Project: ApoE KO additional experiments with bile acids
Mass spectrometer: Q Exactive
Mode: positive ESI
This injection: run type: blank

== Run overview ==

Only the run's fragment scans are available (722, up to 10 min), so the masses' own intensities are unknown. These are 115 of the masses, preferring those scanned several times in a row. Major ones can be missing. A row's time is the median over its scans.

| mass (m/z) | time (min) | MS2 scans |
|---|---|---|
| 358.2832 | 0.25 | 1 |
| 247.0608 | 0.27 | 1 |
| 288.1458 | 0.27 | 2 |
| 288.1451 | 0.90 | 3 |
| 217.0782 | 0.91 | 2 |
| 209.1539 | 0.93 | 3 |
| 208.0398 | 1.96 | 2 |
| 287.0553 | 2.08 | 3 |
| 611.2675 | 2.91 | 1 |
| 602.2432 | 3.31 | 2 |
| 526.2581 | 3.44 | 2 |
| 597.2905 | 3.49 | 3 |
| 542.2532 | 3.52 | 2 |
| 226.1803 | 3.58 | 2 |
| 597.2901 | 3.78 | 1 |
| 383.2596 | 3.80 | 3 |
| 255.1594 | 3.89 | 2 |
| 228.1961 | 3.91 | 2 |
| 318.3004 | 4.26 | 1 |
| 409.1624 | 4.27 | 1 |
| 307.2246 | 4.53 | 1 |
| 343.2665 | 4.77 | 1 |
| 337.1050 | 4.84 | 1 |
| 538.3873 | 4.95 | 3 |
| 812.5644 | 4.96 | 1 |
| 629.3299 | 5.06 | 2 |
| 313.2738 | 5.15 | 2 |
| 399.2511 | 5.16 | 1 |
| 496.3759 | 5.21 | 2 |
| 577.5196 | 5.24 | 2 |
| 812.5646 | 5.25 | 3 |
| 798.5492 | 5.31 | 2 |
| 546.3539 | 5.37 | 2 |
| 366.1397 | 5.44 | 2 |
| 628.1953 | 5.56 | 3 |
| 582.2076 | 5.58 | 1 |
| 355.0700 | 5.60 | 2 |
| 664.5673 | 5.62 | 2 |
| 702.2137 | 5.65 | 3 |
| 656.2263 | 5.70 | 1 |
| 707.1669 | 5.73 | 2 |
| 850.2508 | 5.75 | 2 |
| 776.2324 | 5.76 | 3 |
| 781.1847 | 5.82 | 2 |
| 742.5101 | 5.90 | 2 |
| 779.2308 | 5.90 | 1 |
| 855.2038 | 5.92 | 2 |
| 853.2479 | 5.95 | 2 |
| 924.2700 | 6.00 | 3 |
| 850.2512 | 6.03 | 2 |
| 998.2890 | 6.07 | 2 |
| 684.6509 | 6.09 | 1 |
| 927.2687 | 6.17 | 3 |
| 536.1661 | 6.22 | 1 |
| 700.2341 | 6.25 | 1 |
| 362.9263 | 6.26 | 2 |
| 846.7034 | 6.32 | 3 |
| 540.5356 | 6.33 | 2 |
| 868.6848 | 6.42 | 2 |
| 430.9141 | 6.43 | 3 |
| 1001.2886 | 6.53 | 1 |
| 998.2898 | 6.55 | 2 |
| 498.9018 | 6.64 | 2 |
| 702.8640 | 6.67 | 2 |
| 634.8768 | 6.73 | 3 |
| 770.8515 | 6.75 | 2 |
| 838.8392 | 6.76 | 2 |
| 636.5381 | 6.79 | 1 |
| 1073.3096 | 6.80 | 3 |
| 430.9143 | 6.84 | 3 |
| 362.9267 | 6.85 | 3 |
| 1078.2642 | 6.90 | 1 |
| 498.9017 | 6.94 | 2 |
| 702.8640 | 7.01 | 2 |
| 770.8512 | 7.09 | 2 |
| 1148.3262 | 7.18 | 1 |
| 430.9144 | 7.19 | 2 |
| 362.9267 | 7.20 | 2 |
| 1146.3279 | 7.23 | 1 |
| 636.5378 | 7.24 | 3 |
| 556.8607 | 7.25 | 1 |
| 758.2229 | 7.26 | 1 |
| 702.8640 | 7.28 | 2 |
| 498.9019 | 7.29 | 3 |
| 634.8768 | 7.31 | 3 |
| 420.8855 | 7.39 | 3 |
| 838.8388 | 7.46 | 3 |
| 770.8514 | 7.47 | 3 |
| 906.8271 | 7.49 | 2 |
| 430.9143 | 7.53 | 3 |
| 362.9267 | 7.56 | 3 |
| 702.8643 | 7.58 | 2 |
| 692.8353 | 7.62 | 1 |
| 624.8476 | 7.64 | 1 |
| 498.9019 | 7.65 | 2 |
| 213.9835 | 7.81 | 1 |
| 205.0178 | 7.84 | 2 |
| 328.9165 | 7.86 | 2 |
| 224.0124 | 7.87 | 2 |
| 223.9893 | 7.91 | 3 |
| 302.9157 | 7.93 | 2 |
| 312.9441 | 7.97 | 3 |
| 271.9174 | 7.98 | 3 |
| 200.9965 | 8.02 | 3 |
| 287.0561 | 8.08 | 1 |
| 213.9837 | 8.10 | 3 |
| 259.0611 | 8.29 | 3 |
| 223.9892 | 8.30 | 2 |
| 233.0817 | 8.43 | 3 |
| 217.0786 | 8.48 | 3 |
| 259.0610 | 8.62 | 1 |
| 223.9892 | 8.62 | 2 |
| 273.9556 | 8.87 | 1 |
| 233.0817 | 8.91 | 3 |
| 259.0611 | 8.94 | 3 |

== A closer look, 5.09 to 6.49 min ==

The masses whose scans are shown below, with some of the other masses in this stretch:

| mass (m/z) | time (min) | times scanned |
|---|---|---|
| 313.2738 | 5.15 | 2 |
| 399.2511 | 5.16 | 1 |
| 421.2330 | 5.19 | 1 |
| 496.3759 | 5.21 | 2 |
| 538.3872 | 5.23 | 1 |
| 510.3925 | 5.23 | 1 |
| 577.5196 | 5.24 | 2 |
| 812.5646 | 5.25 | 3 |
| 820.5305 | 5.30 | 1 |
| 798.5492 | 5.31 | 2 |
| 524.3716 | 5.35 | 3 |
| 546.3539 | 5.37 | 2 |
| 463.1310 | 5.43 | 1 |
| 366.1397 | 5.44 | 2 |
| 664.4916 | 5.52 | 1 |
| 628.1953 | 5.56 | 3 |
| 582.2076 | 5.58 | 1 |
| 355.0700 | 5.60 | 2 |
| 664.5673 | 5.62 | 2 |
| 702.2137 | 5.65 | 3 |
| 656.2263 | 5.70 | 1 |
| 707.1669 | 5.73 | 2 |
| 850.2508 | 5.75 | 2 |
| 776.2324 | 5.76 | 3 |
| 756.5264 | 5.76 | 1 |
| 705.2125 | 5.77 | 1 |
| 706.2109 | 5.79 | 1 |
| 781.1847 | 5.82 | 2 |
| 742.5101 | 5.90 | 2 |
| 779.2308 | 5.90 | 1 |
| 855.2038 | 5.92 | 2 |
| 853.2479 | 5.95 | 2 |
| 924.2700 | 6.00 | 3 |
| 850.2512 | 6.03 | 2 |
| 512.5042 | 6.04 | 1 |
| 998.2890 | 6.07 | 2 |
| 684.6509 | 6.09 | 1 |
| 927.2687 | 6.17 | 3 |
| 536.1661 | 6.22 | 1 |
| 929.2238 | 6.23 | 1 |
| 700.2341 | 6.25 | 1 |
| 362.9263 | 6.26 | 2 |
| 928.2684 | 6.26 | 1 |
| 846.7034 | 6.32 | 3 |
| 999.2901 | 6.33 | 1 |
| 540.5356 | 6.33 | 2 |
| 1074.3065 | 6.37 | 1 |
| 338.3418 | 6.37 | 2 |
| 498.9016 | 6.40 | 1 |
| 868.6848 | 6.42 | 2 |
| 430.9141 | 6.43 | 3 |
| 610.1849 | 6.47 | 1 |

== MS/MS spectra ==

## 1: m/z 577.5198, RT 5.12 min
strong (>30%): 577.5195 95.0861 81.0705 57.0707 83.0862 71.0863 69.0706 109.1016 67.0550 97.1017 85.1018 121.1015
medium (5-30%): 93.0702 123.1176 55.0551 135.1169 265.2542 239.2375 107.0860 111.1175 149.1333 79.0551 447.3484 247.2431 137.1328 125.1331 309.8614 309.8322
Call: Tentative composition C37H69O4+.
Peak assignments: 577.5195 C37H69O4+ (precursor); 265.2542 C18H33O+; 247.2431 C18H31+; 239.2375 C16H31O+; 149.1333 C11H17+; 137.1328 C10H17+; 135.1169 C10H15+; 125.1331 C9H17+; 123.1176 C9H15+; 121.1015 C9H13+; 111.1175 C8H15+; 109.1016 C8H13+; 107.0860 C8H11+; 97.1017 C7H13+; 95.0861 C7H11+; 93.0702 C7H9+; 85.1018 C6H13+; 83.0862 C6H11+; 81.0705 C6H9+; 79.0551 C6H7+; 71.0863 C5H11+; 69.0706 C5H9+; 67.0550 C5H7+; 57.0707 C4H9+; 55.0551 C4H7+

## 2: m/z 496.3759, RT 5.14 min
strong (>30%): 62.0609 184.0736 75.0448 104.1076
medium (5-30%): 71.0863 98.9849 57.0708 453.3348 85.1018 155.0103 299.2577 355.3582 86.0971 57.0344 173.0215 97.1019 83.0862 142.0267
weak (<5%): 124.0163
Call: The ion is C25H55NO6P+. Estimated probability 1.00. Class: Glycerophospholipids.
Peak assignments: 453.3348 C23H50O6P+ (C2H5N lost); 355.3582 C23H47O2+; 299.2577 C18H35O3+; 184.0736 C5H15NO4P+; 173.0215 C3H10O6P+; 155.0103 C3H8O5P+; 142.0267 C2H9NO4P+; 124.0163 C2H7NO3P+; 104.1076 C5H14NO+; 98.9849 H4O4P+; 97.1019 C7H13+; 86.0971 C5H12N+; 85.1018 C6H13+; 83.0862 C6H11+; 75.0448 C3H7O2+; 71.0863 C5H11+; 62.0609 C2H8NO+; 57.0708 C4H9+; 57.0344 C3H5O+

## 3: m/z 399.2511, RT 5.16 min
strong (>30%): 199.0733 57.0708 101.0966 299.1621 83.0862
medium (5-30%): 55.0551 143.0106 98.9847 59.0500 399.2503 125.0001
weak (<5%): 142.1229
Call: C18H39O7P, seen as [M+H]+; assigned to Tri(butoxyethyl)phosphate, CCCCOCCOP(=O)(OCCOCCCC)OCCOCCCC. Estimated probability 0.97. Class: Organic phosphoric acids and derivatives.
Structure candidates for C18H39O7P [M+H]+, most likely first: Tri(butoxyethyl)phosphate, CCCCOCCOP(=O)(OCCOCCCC)OCCOCCCC 0.97; something else 0.03
Peak assignments: 399.2503 C18H40O7P+ (precursor); 299.1621 C12H28O6P+ from *OP(=O)(OCCOCCCC)OCCOCCCC; 199.0733 C6H16O5P+; 143.0106 C2H8O5P+; 125.0001 C2H6O4P+; 101.0966 C6H13O+ from *CCOCCCC; 98.9847 H4O4P+; 83.0862 C6H11+; 59.0500 C3H7O+; 57.0708 C4H9+ from *CCCC; 55.0551 C4H7+

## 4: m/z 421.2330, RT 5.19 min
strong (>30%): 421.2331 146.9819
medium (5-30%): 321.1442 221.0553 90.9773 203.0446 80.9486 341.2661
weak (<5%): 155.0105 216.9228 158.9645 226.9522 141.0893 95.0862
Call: Appears at about the same time as scan 3, and the two masses fit one molecule, C18H39O7P, as [M+H]+ there and [M+Na]+ here. That would make the ion C18H39NaO7P+.
Structure candidates for C18H39O7P [M+Na]+, most likely first: Tri(butoxyethyl)phosphate, CCCCOCCOP(=O)(OCCOCCCC)OCCOCCCC 0.17; something else 0.83
Peak assignments: 421.2331 C18H39NaO7P+ (precursor); 341.2661 C18H38NaO4+ (HPO3 lost); 321.1442 C12H27NaO6P+; 221.0553 C6H15NaO5P+; 203.0446 C6H13NaO4P+; 146.9819 C2H5NaO4P+; 141.0893 C6H14NaO2+; 95.0862 C7H11+

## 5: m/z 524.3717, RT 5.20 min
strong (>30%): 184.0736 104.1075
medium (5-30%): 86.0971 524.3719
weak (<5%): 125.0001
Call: [M+H]+ of LPC 18:0, C26H54NO7P (rule-based lipid annotation).
Peak assignments: 524.3719 C26H55NO7P+ (precursor); 184.0736 C5H15NO4P+; 125.0001 C2H6O4P+; 104.1075 C5H14NO+; 86.0971 C5H12N+

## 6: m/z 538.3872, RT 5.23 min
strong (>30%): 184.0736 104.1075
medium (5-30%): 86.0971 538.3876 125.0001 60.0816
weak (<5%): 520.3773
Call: lysophosphatidylcholine; LPC 19:0; C27H56NO7P; [M+H]+.
Peak assignments: 538.3876 C27H57NO7P+ (precursor); 520.3773 C27H55NO6P+ (H2O lost); 184.0736 C5H15NO4P+; 125.0001 C2H6O4P+; 104.1075 C5H14NO+; 86.0971 C5H12N+; 60.0816 C3H10N+

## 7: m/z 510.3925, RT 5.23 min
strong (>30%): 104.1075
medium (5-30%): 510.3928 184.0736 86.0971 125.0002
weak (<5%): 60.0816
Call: Ion C26H57NO6P+, likely [M+H]+ of C26H56NO6P; structure open. Estimated probability 0.91. Class: Glycerophospholipids.
Peak assignments: 510.3928 C26H57NO6P+ (precursor); 184.0736 C5H15NO4P+; 125.0002 C2H6O4P+; 104.1075 C5H14NO+; 86.0971 C5H12N+; 60.0816 C3H10N+

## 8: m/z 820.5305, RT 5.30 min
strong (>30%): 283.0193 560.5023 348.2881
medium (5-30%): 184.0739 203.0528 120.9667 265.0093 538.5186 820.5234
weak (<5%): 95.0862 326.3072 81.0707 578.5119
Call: Ion C40H80NNaO12P+, likely [M+Na]+ of C40H80NO12P; structure open. Estimated probability 0.89. Class: Sphingolipids.
Peak assignments: 820.5234 C40H80NNaO12P+ (precursor); 578.5119 C34H69NNaO4+; 560.5023 C34H67NNaO3+; 538.5186 C34H68NO3+; 348.2881 C20H39NNaO2+; 326.3072 C20H40NO2+; 283.0193 C6H13NaO9P+; 265.0093 C6H11NaO8P+; 203.0528 C6H12NaO6+; 95.0862 C7H11+; 81.0707 C6H9+

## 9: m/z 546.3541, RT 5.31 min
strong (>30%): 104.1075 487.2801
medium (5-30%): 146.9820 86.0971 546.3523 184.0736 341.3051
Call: C26H54NO7P, seen as [M+Na]+: LPC 18:0. Belongs to lysophosphatidylcholine.
Peak assignments: 546.3523 C26H54NNaO7P+ (precursor); 487.2801 C23H45NaO7P+ (C3H9N lost); 341.3051 C21H41O3+; 146.9820 C2H5NaO4P+; 104.1075 C5H14NO+; 86.0971 C5H12N+

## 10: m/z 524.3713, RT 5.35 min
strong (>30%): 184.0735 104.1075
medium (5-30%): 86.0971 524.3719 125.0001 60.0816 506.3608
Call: Level 3: LPC 18:0 | C26H54NO7P | [M+H]+. Branching and the place of the chain on the backbone are not determined.
Peak assignments: 524.3719 C26H55NO7P+ (precursor); 506.3608 C26H53NO6P+ (H2O lost); 184.0735 C5H15NO4P+; 125.0001 C2H6O4P+; 104.1075 C5H14NO+; 86.0971 C5H12N+; 60.0816 C3H10N+

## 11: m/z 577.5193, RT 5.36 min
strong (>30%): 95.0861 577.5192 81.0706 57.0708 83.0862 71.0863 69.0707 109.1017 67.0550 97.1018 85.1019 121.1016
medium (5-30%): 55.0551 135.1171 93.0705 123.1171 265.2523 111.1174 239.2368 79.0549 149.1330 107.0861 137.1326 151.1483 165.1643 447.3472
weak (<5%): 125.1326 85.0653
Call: Tentative composition C37H69O4+.
Peak assignments: 577.5192 C37H69O4+ (precursor); 265.2523 C18H33O+; 239.2368 C16H31O+; 165.1643 C12H21+; 151.1483 C11H19+; 149.1330 C11H17+; 137.1326 C10H17+; 135.1171 C10H15+; 125.1326 C9H17+; 123.1171 C9H15+; 121.1016 C9H13+; 111.1174 C8H15+; 109.1017 C8H13+; 107.0861 C8H11+; 97.1018 C7H13+; 95.0861 C7H11+; 93.0705 C7H9+; 85.1019 C6H13+; 85.0653 C5H9O+; 83.0862 C6H11+; 81.0706 C6H9+; 79.0549 C6H7+; 71.0863 C5H11+; 69.0707 C5H9+; 67.0550 C5H7+; 57.0708 C4H9+; 55.0551 C4H7+

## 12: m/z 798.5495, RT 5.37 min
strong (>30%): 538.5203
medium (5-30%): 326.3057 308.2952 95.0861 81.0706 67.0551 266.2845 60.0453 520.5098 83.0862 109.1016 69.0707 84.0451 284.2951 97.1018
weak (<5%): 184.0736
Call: Comes out with scan 8, and the two masses fit one molecule, C40H80NO12P, as [M+Na]+ there and [M+H]+ here. The ion is then C40H81NO12P+.
Peak assignments: 538.5203 C34H68NO3+; 520.5098 C34H66NO2+; 326.3057 C20H40NO2+; 308.2952 C20H38NO+; 284.2951 C18H38NO+; 266.2845 C18H36N+; 184.0736 C5H15NO4P+; 109.1016 C8H13+; 97.1018 C7H13+; 95.0861 C7H11+; 84.0451 C4H6NO+; 83.0862 C6H11+; 81.0706 C6H9+; 69.0707 C5H9+; 67.0551 C5H7+; 60.0453 C2H6NO+

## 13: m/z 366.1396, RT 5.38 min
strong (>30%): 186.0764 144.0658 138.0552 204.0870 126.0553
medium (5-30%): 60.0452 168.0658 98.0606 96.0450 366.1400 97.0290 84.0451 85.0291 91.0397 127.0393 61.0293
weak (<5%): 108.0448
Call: The ion is C14H24NO10+. Estimated probability 1.00. Class: Organooxygen compounds.
Peak assignments: 366.1400 C14H24NO10+ (precursor); 204.0870 C8H14NO5+; 186.0764 C8H12NO4+; 168.0658 C8H10NO3+; 144.0658 C6H10NO3+; 138.0552 C7H8NO2+; 127.0393 C6H7O3+; 126.0553 C6H8NO2+; 108.0448 C6H6NO+; 98.0606 C5H8NO+; 97.0290 C5H5O2+; 96.0450 C5H6NO+; 91.0397 C3H7O3+; 85.0291 C4H5O2+; 84.0451 C4H6NO+; 61.0293 C2H5O2+; 60.0452 C2H6NO+

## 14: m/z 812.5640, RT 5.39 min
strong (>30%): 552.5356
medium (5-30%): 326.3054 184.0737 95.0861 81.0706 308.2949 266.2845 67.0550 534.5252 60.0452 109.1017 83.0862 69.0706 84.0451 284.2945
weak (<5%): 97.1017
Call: Tentatively the lipid PI-Cer 35:0;O3 (C41H82NO12P, [M+H]+). Estimated probability 0.56.
Peak assignments: 552.5356 C35H70NO3+; 534.5252 C35H68NO2+; 326.3054 C20H40NO2+; 308.2949 C20H38NO+; 284.2945 C18H38NO+; 266.2845 C18H36N+; 184.0737 C5H15NO4P+; 109.1017 C8H13+; 97.1017 C7H13+; 95.0861 C7H11+; 84.0451 C4H6NO+; 83.0862 C6H11+; 81.0706 C6H9+; 69.0706 C5H9+; 67.0550 C5H7+; 60.0452 C2H6NO+

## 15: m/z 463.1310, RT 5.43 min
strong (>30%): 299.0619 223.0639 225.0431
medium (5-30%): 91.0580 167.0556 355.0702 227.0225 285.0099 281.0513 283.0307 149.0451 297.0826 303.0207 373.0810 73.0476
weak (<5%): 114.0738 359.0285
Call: Likely siloxane background ion. Estimated probability 0.92.

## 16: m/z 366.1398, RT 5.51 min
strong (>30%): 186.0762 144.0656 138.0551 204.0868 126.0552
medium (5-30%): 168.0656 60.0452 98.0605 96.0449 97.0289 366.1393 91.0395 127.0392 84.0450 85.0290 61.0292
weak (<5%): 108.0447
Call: The ion is C14H24NO10+. Estimated probability 1.00. Class: Organooxygen compounds.
Peak assignments: 366.1393 C14H24NO10+ (precursor); 204.0868 C8H14NO5+; 186.0762 C8H12NO4+; 168.0656 C8H10NO3+; 144.0656 C6H10NO3+; 138.0551 C7H8NO2+; 127.0392 C6H7O3+; 126.0552 C6H8NO2+; 108.0447 C6H6NO+; 98.0605 C5H8NO+; 97.0289 C5H5O2+; 96.0449 C5H6NO+; 91.0395 C3H7O3+; 85.0290 C4H5O2+; 84.0450 C4H6NO+; 61.0292 C2H5O2+; 60.0452 C2H6NO+

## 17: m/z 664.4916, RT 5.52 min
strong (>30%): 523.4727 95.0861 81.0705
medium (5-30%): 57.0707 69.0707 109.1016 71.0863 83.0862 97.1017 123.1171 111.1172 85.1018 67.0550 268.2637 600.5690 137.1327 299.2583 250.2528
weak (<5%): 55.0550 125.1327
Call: phosphatidylethanolamine; PE 30:0; C35H70NO8P; [M+H]+.
Peak assignments: 523.4727 C33H63O4+; 299.2583 C18H35O3+; 268.2637 C17H34NO+; 250.2528 C17H32N+; 137.1327 C10H17+; 125.1327 C9H17+; 123.1171 C9H15+; 111.1172 C8H15+; 109.1016 C8H13+; 97.1017 C7H13+; 95.0861 C7H11+; 85.1018 C6H13+; 83.0862 C6H11+; 81.0705 C6H9+; 71.0863 C5H11+; 69.0707 C5H9+; 67.0550 C5H7+; 57.0707 C4H9+; 55.0550 C4H7+

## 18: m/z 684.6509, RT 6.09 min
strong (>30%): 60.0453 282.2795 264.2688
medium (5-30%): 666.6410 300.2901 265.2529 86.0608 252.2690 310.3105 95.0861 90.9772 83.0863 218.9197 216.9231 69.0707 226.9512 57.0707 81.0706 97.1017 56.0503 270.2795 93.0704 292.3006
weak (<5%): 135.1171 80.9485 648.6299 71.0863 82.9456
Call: Ion C42H86NO5+, likely [M+H]+ of C42H85NO5; structure open. Estimated probability 0.97. Class: Sphingolipids.
Peak assignments: 666.6410 C42H84NO4+ (H2O lost); 648.6299 C42H82NO3+ (2 H2O lost); 310.3105 C20H40NO+; 300.2901 C18H38NO2+; 292.3006 C20H38N+; 282.2795 C18H36NO+; 270.2795 C17H36NO+; 265.2529 C18H33O+; 264.2688 C18H34N+; 252.2690 C17H34N+; 135.1171 C10H15+; 97.1017 C7H13+; 95.0861 C7H11+; 93.0704 C7H9+; 86.0608 C4H8NO+; 83.0863 C6H11+; 81.0706 C6H9+; 71.0863 C5H11+; 69.0707 C5H9+; 60.0453 C2H6NO+; 57.0707 C4H9+; 56.0503 C3H6N+

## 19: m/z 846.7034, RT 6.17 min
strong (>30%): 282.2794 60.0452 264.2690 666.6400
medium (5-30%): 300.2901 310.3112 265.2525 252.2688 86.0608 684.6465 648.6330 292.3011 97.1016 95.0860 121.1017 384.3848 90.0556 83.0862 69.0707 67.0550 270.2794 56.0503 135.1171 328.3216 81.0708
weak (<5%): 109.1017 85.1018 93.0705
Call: Ion C48H96NO10+, likely [M+H]+ of C48H95NO10; structure open. Estimated probability 0.95.
Peak assignments: 666.6400 C42H84NO4+; 384.3848 C24H50NO2+; 328.3216 C20H42NO2+; 310.3112 C20H40NO+; 300.2901 C18H38NO2+; 292.3011 C20H38N+; 282.2794 C18H36NO+; 270.2794 C17H36NO+; 265.2525 C18H33O+; 264.2690 C18H34N+; 252.2688 C17H34N+; 135.1171 C10H15+; 121.1017 C9H13+; 109.1017 C8H13+; 97.1016 C7H13+; 95.0860 C7H11+; 93.0705 C7H9+; 90.0556 C3H8NO2+; 86.0608 C4H8NO+; 85.1018 C6H13+; 83.0862 C6H11+; 81.0708 C6H9+; 69.0707 C5H9+; 67.0550 C5H7+; 60.0452 C2H6NO+; 56.0503 C3H6N+

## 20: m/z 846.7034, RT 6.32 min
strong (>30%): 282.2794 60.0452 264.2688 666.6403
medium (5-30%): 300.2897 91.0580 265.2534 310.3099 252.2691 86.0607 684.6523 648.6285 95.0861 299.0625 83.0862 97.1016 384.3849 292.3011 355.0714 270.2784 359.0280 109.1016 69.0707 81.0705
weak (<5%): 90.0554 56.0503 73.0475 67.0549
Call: Ion C48H96NO10+, likely [M+H]+ of C48H95NO10; structure open. Estimated probability 0.94.
Peak assignments: 684.6523 C42H86NO5+; 666.6403 C42H84NO4+; 648.6285 C42H82NO3+; 384.3849 C24H50NO2+; 300.2897 C18H38NO2+; 292.3011 C20H38N+; 282.2794 C18H36NO+; 265.2534 C18H33O+; 264.2688 C18H34N+; 252.2691 C17H34N+; 109.1016 C8H13+; 97.1016 C7H13+; 95.0861 C7H11+; 90.0554 C3H8NO2+; 86.0607 C4H8NO+; 83.0862 C6H11+; 81.0705 C6H9+; 69.0707 C5H9+; 67.0549 C5H7+; 60.0452 C2H6NO+; 56.0503 C3H6N+

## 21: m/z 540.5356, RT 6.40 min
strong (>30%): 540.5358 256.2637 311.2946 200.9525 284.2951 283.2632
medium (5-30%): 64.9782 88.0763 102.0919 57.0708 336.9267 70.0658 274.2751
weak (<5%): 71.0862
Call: The ion is C34H70NO3+. Estimated probability 0.99.
Peak assignments: 540.5358 C34H70NO3+ (precursor); 311.2946 C20H39O2+; 284.2951 C18H38NO+; 283.2632 C18H35O2+; 274.2751 C16H36NO2+; 256.2637 C16H34NO+; 102.0919 C5H12NO+; 88.0763 C4H10NO+; 71.0862 C5H11+; 70.0658 C4H8N+; 57.0708 C4H9+

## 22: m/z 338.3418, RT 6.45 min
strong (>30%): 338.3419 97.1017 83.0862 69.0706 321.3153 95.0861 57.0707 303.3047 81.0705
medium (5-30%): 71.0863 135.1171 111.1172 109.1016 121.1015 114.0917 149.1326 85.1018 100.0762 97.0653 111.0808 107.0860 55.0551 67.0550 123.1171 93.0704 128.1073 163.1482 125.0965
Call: C22H43NO, seen as [M+H]+: FA 22:1 amide. Belongs to fatty acid amide.
Peak assignments: 338.3419 C22H44NO+ (precursor); 321.3153 C22H41O+ (NH3 lost); 303.3047 C22H39+ (H2O + NH3 lost); 163.1482 C12H19+; 149.1326 C11H17+; 135.1171 C10H15+; 128.1073 C7H14NO+; 125.0965 C8H13O+; 123.1171 C9H15+; 121.1015 C9H13+; 114.0917 C6H12NO+; 111.1172 C8H15+; 111.0808 C7H11O+; 109.1016 C8H13+; 107.0860 C8H11+; 100.0762 C5H10NO+; 97.1017 C7H13+; 97.0653 C6H9O+; 95.0861 C7H11+; 93.0704 C7H9+; 85.1018 C6H13+; 83.0862 C6H11+; 81.0705 C6H9+; 71.0863 C5H11+; 69.0706 C5H9+; 67.0550 C5H7+; 57.0707 C4H9+; 55.0551 C4H7+

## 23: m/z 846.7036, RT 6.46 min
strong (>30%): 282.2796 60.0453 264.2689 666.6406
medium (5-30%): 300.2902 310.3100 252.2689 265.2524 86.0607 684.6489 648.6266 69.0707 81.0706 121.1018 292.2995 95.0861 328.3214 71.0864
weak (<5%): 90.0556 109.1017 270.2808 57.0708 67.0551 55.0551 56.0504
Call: Ion C48H96NO10+, likely [M+H]+ of C48H95NO10; structure open. Estimated probability 0.95.
Peak assignments: 666.6406 C42H84NO4+; 328.3214 C20H42NO2+; 310.3100 C20H40NO+; 300.2902 C18H38NO2+; 292.2995 C20H38N+; 282.2796 C18H36NO+; 270.2808 C17H36NO+; 265.2524 C18H33O+; 264.2689 C18H34N+; 252.2689 C17H34N+; 121.1018 C9H13+; 109.1017 C8H13+; 95.0861 C7H11+; 90.0556 C3H8NO2+; 86.0607 C4H8NO+; 81.0706 C6H9+; 71.0864 C5H11+; 69.0707 C5H9+; 67.0551 C5H7+; 60.0453 C2H6NO+; 57.0708 C4H9+; 56.0504 C3H6N+; 55.0551 C4H7+

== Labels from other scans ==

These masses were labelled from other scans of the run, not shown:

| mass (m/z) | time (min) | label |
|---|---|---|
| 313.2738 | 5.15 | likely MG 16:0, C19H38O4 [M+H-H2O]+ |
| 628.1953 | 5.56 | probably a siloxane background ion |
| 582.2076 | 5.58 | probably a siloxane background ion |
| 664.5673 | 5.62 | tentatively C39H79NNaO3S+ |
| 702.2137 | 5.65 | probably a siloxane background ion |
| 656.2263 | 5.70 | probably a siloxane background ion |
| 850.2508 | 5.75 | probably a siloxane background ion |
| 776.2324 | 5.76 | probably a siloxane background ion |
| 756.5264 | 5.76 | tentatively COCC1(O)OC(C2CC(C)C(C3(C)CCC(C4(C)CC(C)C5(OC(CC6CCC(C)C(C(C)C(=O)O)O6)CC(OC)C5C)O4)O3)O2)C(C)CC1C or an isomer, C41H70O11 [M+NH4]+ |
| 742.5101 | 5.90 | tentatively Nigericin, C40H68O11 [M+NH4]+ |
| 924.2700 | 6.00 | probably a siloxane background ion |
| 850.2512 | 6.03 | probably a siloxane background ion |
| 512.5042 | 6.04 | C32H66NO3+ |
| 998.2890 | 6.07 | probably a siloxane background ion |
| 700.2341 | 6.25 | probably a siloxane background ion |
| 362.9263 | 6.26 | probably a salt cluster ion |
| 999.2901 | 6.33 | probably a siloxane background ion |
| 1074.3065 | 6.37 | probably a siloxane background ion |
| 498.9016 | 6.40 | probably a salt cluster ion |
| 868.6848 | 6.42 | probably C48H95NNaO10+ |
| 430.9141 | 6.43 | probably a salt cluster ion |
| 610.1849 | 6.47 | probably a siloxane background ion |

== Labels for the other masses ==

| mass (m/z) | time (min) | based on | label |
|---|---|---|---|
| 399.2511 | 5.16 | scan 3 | Tri(butoxyethyl)phosphate, C18H39O7P [M+H]+, usually a lab contaminant |
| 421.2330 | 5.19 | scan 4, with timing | probably [M+Na]+ of the molecule that gives 399.2511 (Tri(butoxyethyl)phosphate), usually a lab contaminant |
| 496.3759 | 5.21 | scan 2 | C25H55NO6P+ |
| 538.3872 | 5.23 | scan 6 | LPC 19:0, C27H56NO7P [M+H]+ |
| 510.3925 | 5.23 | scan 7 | probably C26H56NO6P [M+H]+ |
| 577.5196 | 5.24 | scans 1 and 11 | tentatively C37H69O4+ |
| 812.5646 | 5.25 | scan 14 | tentatively PI-Cer 35:0;O3, C41H82NO12P [M+H]+ |
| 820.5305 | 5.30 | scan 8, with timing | probably [M+Na]+ of the molecule that gives 798.5492 (C40H80NO12P) |
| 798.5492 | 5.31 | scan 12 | probably C40H80NO12P [M+H]+ |
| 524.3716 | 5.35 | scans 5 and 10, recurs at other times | LPC 18:0, C26H54NO7P [M+H]+ (perhaps background, or a peak's tail) |
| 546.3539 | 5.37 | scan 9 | putatively LPC 18:0, C26H54NO7P [M+Na]+ |
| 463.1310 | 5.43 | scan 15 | probably a siloxane background ion |
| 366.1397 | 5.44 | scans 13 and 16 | C14H24NO10+ |
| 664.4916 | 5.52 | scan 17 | PE 30:0, C35H70NO8P [M+H]+ |
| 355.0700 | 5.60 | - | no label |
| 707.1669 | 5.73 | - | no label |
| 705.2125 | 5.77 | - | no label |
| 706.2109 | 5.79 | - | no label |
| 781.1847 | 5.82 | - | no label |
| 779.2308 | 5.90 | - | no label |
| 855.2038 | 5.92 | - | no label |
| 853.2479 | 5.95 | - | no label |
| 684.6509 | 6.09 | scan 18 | probably C42H85NO5 [M+H]+ |
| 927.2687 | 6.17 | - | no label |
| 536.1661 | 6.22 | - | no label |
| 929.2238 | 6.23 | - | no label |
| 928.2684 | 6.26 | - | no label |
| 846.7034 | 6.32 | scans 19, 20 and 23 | probably C48H95NO10 [M+H]+ |
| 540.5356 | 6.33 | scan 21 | C34H70NO3+ |
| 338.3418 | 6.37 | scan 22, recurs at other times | putatively FA 22:1 amide, C22H43NO [M+H]+, usually a lab contaminant (perhaps background, or a peak's tail) |

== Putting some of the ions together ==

- At 5.16 min, 2 masses probably come from one molecule, Tri(butoxyethyl)phosphate (C18H39O7P), usually a lab contaminant: 399.2511 [M+H]+ and 421.2330 [M+Na]+.
- At 5.31 min, 2 masses probably come from one molecule, C40H80NO12P: 798.5492 [M+H]+ and 820.5305 [M+Na]+.